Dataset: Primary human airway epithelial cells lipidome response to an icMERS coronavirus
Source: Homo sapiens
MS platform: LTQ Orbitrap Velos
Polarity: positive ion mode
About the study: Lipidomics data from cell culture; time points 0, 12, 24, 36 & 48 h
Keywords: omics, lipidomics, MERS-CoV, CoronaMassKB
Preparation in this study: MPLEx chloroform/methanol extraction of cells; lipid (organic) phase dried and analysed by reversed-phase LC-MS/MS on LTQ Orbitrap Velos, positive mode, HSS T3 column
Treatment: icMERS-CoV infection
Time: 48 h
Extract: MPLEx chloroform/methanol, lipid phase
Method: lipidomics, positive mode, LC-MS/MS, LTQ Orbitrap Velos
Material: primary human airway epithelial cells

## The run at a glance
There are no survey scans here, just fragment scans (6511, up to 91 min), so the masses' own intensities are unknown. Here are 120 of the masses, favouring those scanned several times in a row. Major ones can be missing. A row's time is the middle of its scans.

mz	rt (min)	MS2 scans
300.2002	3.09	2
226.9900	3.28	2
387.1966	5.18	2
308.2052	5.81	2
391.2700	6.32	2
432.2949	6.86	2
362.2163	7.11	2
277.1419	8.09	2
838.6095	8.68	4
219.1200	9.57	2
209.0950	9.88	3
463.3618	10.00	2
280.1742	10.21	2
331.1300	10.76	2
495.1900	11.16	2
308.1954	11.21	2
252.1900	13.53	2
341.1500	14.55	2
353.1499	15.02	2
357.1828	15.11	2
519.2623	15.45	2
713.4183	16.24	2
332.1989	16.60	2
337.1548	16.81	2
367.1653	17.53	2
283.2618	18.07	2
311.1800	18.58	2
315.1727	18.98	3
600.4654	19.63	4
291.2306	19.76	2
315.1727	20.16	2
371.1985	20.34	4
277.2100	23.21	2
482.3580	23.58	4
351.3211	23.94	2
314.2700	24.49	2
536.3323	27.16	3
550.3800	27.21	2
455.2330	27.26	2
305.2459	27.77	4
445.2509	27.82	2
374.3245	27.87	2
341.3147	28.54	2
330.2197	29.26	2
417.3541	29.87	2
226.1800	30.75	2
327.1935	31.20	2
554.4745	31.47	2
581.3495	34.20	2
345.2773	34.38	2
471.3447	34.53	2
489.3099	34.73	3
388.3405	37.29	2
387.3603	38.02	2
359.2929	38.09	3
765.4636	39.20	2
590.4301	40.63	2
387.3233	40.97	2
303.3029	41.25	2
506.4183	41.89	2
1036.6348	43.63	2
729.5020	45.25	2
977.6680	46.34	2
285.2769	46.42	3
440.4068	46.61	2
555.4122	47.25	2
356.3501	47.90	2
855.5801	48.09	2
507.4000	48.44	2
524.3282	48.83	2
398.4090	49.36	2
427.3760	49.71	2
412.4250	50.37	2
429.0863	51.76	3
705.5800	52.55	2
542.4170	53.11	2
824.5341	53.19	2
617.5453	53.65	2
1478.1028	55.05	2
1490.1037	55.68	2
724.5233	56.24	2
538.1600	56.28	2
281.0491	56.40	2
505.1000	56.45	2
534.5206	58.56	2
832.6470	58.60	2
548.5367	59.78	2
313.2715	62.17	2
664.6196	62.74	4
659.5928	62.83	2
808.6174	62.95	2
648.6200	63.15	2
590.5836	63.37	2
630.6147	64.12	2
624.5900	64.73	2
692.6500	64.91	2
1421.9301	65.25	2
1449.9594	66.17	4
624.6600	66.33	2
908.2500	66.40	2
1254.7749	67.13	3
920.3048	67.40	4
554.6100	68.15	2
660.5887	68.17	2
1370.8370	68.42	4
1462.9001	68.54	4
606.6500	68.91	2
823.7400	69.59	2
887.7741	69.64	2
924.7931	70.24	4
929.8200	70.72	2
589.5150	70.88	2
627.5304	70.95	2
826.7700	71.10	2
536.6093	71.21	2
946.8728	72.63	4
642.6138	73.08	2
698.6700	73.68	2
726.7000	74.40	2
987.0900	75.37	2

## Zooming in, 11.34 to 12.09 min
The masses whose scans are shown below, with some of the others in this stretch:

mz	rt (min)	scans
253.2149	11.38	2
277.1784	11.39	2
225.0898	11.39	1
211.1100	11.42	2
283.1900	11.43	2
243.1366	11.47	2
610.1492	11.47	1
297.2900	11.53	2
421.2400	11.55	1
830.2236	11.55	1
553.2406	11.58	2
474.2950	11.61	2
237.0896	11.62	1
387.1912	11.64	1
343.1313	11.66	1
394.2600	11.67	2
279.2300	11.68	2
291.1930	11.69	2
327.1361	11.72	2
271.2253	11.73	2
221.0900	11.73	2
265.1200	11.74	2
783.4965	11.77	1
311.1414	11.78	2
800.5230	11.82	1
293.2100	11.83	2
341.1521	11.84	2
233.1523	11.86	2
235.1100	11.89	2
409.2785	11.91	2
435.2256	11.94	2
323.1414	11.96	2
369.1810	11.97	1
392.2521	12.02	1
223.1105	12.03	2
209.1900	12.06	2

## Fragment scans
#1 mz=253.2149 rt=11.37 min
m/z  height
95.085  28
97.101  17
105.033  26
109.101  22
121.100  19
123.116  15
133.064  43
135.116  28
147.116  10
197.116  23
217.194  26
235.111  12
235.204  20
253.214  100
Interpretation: The ion is C16H29O2+.
Fragment ions: 95.085: C7H11+; 97.101: C7H13+; 109.101: C8H13+; 121.100: C9H13+; 123.116: C9H15+; 135.116: C10H15+; 217.194: C16H25+; 235.204: C16H27O+; 253.214: C16H29O2+ (precursor)

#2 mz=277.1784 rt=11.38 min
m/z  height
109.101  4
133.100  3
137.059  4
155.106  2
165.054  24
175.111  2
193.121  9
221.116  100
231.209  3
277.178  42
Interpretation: Likely formula C17H24O3 ([M+H]+, ion C17H25O3+).
Fragment ions: 109.101: C8H13+; 165.054: C9H9O3+; 193.121: C12H17O2+; 221.116: C13H17O3+; 277.178: C17H25O3+ (precursor)

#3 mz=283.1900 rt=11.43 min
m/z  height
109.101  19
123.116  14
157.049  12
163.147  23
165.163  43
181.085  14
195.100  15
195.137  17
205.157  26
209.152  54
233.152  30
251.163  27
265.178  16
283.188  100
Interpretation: Likely formula C16H26O4 ([M+H]+, ion C16H27O4+).
Fragment ions: 109.101: C8H13+; 123.116: C9H15+; 157.049: C7H9O4+; 163.147: C12H19+; 165.163: C12H21+; 181.085: C10H13O3+; 195.100: C11H15O3+; 195.137: C12H19O2+; 205.157: C14H21O+; 209.152: C13H21O2+; 233.152: C15H21O2+; 251.163: C15H23O3+; 265.178: C16H25O3+; 283.188: C16H27O4+ (precursor)

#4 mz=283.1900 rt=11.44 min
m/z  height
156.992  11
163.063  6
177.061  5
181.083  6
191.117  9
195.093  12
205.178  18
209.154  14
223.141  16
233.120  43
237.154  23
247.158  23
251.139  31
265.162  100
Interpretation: Best ion formula, uncertain: C16H27O4+. This scan alone may not settle the call. Much of the strong signal is not assigned to this ion.

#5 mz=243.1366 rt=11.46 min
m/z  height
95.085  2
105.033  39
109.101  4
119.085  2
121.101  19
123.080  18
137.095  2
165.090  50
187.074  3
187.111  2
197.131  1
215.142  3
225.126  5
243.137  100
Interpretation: The ion is C16H19O2+. Likely class: Benzene and substituted derivatives.
Fragment ions: 105.033: C7H5O+; 109.101: C8H13+; 119.085: C9H11+; 121.101: C9H13+; 123.080: C8H11O+; 137.095: C9H13O+; 165.090: C10H13O2+; 187.074: C12H11O2+; 215.142: C15H19O+; 225.126: C16H17O+; 243.137: C16H19O2+ (precursor)

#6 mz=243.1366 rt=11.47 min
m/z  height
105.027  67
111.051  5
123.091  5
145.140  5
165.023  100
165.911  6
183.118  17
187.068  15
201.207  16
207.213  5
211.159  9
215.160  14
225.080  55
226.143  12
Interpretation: The ion is C16H19O2+. This scan alone may not settle the call. Much of the strong signal is not assigned to this ion.

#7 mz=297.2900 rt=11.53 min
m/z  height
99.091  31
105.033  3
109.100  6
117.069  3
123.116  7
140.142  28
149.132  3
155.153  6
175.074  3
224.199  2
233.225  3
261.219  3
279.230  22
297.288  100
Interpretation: Likely formula C18H36N2O ([M+H]+, ion C18H37N2O+).
Possible structures for C18H36N2O [M+H]+ (probability): N-(2,2,6,6-tetramethylpiperidin-4-yl)nonanamide, CCCCCCCCC(=O)NC1CC(C)(C)NC(C)(C)C1 0.16; CC1(C)CC(OC2CC(C)(C)NC(C)(C)C2)CC(C)(C)N1 0.14; CC1(C)CCCC(C)(C)N1N1C(C)(C)CC(O)CC1(C)C 0.10; not listed 0.60
Fragment ions: 99.091: C5H11N2+; 109.100: C8H13+; 117.069: C9H9+; 123.116: C9H15+; 140.142: C9H18N+; 149.132: C11H17+; 155.153: C9H19N2+; 224.199: C14H26NO+; 233.225: C17H29+; 297.288: C18H37N2O+ (precursor)

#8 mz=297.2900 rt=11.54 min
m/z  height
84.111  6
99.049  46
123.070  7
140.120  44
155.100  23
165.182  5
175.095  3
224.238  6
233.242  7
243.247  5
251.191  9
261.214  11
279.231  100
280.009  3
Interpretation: The ion is C18H37N2O+. This scan alone may not settle the call. Much of the strong signal is not assigned to this ion.

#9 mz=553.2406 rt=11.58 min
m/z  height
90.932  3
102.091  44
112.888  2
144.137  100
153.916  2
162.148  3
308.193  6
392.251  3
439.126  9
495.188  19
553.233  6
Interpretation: Best ion formula, uncertain: C32H33N4O5+.
Fragment ions: 102.091: C5H12NO+; 144.137: C8H18NO+; 439.126: C26H19N2O5+; 495.188: C30H27N2O5+

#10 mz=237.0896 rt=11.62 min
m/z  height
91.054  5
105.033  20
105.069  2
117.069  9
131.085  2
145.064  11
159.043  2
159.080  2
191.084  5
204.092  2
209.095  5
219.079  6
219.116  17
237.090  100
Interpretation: The ion is C16H13O2+.
Fragment ions: 91.054: C7H7+; 105.033: C7H5O+; 105.069: C8H9+; 117.069: C9H9+; 145.064: C10H9O+; 159.043: C10H7O2+; 191.084: C15H11+; 209.095: C15H13O+; 219.079: C16H11O+; 237.090: C16H13O2+ (precursor)

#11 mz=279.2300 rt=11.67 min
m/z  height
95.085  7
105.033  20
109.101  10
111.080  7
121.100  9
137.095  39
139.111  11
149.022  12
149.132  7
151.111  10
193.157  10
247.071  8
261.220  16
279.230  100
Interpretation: The ion is C18H31O2+.
Fragment ions: 95.085: C7H11+; 105.033: C7H5O+; 109.101: C8H13+; 111.080: C7H11O+; 121.100: C9H13+; 137.095: C9H13O+; 139.111: C9H15O+; 149.132: C11H17+; 151.111: C10H15O+; 193.157: C13H21O+; 261.220: C18H29O+; 279.230: C18H31O2+ (precursor)

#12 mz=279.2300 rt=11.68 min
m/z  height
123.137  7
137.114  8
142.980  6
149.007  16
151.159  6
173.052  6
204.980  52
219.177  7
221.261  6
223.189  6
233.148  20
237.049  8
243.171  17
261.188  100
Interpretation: The ion is C18H31O2+. This scan alone may not settle the call. Much of the strong signal is not assigned to this ion.

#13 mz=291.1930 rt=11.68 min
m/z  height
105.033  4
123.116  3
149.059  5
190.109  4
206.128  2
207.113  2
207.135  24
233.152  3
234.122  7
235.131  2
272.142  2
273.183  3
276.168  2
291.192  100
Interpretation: Losses from the precursor: H2O to 273.183, C4H8 to 235.131. Small ions: 123.116 C9H15+.

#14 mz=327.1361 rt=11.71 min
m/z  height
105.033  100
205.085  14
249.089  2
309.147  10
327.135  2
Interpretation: Candidate ion formulas, none certain: C15H23N2O4S+ 0.11.

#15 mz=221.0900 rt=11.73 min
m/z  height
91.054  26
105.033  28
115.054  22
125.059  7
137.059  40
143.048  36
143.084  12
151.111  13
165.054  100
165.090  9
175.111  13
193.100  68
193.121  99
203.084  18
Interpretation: Small ions: 143.084 C11H11+, 115.054 C9H7+, 91.054 C7H7+. Often a marker: 91.054 (benzyl or tropylium); isomers are possible.

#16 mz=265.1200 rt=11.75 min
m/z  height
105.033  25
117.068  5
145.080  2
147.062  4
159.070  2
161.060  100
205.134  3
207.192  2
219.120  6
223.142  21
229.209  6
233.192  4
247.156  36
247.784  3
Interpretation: Best ion formula, uncertain: C18H17O2+.

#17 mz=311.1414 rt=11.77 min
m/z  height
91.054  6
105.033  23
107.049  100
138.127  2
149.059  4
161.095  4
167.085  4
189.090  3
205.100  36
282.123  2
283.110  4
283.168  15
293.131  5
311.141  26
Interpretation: Candidate ion formulas, none certain: C23H19O+ 0.85; C15H23N2O3S+ 0.14. If C23H19O+: fragments: 293.131 C23H17+, 283.110 C21H15O+, 205.100 C16H13+, 107.049 C7H7O+, 105.033 C7H5O+, 91.054 C7H7+.

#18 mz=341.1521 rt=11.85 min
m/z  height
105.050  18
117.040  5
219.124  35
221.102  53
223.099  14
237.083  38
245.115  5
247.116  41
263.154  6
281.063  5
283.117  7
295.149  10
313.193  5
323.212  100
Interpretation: Best ion formula, uncertain: C24H21O2+. This scan alone may not settle the call. Much of the strong signal is not assigned to this ion.

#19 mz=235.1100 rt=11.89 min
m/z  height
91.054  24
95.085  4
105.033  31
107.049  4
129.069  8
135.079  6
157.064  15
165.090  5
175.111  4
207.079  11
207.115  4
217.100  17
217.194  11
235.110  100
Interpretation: Likely formula C17H14O ([M+H]+, ion C17H15O+).
Fragment ions: 91.054: C7H7+; 105.033: C7H5O+; 107.049: C7H7O+; 129.069: C10H9+; 135.079: C9H11O+; 157.064: C11H9O+; 207.079: C15H11O+; 207.115: C16H15+; 217.100: C17H13+; 235.110: C17H15O+ (precursor)

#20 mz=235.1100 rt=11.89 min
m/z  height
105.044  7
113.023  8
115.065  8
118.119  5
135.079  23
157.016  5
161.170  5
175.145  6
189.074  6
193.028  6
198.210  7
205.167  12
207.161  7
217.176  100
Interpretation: The ion is C17H15O+. This scan alone may not settle the call. Much of the strong signal is not assigned to this ion.

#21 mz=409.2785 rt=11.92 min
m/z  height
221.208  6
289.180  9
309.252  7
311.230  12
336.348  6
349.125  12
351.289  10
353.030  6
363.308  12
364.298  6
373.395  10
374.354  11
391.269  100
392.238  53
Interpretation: Candidate ion formulas, none certain: C21H37N4O4+ 0.55; C20H41O8+ 0.45. Top candidate: [M+H]+ of C21H36N4O4. If C21H37N4O4+: fragment formulas: 391.269 C21H35N4O3+, 311.230 C17H31N2O3+, 309.252 C18H33N2O2+, 289.180 C18H25O3+. Losses from the precursor: H2O to 391.269.

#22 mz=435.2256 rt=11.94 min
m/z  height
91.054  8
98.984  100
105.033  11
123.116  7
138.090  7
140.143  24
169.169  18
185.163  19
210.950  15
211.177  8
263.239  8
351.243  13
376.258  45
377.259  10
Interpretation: Small ions: 169.169 C10H21N2+, 140.143 C9H18N+, 123.116 C9H15+, 91.054 C7H7+.

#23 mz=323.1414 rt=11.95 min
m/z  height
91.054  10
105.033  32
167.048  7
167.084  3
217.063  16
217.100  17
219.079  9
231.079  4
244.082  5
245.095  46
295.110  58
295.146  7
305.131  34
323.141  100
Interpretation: The ion is C24H19O+.
Fragment ions: 91.054: C7H7+; 105.033: C7H5O+; 167.048: C12H7O+; 167.084: C13H11+; 217.063: C16H9O+; 217.100: C17H13+; 219.079: C16H11O+; 231.079: C17H11O+; 245.095: C18H13O+; 295.110: C22H15O+; 295.146: C23H19+; 305.131: C24H17+; 323.141: C24H19O+ (precursor)

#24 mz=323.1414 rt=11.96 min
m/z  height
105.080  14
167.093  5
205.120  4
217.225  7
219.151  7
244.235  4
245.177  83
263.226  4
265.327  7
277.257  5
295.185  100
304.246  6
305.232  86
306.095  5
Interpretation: The ion is C24H19O+. This scan alone may not settle the call. Much of the strong signal is not assigned to this ion.

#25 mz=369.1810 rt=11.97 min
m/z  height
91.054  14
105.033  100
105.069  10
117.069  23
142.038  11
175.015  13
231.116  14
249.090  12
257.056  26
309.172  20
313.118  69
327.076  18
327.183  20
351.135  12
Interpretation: Candidate ion formulas, none certain: C19H30O5P+ 0.25. Losses from the precursor: C4H8 to 313.118. Small ions: 117.069 C9H9+, 105.069 C8H9+, 91.054 C7H7+.

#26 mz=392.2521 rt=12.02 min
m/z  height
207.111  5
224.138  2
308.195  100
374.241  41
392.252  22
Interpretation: Likely formula C21H33N3O4 ([M+H]+, ion C21H34N3O4+). Likely class: Benzene and substituted derivatives.
Possible structures for C21H33N3O4 [M+H]+ (probability): CC(C)(C)C(=O)Nc1cc(NC(=O)C(C)(C)C)c(O)c(NC(=O)C(C)(C)C)c1 (in silico) 0.04; CC(C)CC(=O)Nc1cc(NC(=O)CC(C)C)c(O)c(NC(=O)CC(C)C)c1 (in silico) 0.04; CCCCC(=O)Nc1cc(NC(=O)CCCC)c(O)c(NC(=O)CCCC)c1 (in silico) 0.03; not listed 0.89
Fragment ions: 207.111: C11H15N2O2+; 308.195: C16H26N3O3+; 374.241: C21H32N3O3+; 392.252: C21H34N3O4+ (precursor)

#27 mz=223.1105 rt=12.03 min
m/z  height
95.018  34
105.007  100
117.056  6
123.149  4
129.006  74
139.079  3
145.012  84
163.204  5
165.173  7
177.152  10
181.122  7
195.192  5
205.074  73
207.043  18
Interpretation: The ion is C16H15O+. This scan alone may not settle the call. Much of the strong signal is not assigned to this ion.

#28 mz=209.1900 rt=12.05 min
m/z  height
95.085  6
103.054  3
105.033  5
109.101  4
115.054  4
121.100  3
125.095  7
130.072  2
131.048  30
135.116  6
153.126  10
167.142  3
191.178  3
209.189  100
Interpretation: Likely formula C14H24O ([M+H]+, ion C14H25O+).

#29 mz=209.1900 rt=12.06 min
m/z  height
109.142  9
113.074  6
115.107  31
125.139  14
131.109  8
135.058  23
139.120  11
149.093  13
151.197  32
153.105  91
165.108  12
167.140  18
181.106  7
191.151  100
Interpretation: The ion is C14H25O+. This scan alone may not settle the call. Much of the strong signal is not assigned to this ion.

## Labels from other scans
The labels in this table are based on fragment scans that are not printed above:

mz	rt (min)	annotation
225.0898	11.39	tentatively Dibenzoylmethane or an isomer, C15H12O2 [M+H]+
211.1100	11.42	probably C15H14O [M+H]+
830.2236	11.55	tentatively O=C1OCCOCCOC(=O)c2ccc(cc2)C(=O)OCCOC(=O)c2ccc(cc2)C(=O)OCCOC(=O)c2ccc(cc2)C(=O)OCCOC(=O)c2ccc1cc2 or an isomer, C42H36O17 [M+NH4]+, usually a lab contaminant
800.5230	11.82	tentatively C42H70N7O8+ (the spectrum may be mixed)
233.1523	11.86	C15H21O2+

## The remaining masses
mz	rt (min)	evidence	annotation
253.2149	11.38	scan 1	C16H29O2+
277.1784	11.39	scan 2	probably C17H24O3 [M+H]+
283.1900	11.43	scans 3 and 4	probably C16H26O4 [M+H]+
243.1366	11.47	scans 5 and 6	C16H19O2+
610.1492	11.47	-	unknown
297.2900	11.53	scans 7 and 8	probably C18H36N2O [M+H]+
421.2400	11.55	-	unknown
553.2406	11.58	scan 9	tentatively C32H33N4O5+
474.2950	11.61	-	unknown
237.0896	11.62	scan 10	C16H13O2+
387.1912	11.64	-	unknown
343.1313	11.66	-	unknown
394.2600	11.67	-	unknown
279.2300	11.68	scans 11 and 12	C18H31O2+
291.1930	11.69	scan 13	unknown
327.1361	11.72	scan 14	unknown
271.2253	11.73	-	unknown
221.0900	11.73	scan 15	unknown
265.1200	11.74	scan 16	tentatively C18H17O2+
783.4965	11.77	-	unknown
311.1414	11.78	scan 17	unknown
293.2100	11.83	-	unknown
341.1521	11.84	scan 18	tentatively C24H21O2+ (the spectrum may be mixed)
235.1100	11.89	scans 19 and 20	probably C17H14O [M+H]+
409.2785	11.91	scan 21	unknown
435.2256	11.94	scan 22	unknown
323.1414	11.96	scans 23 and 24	C24H19O+
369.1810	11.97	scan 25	unknown
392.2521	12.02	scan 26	probably C21H33N3O4 [M+H]+
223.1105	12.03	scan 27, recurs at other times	probably C16H15O+ (the spectrum may be mixed) (perhaps background, or a peak's tail)
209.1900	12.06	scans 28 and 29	probably C14H24O [M+H]+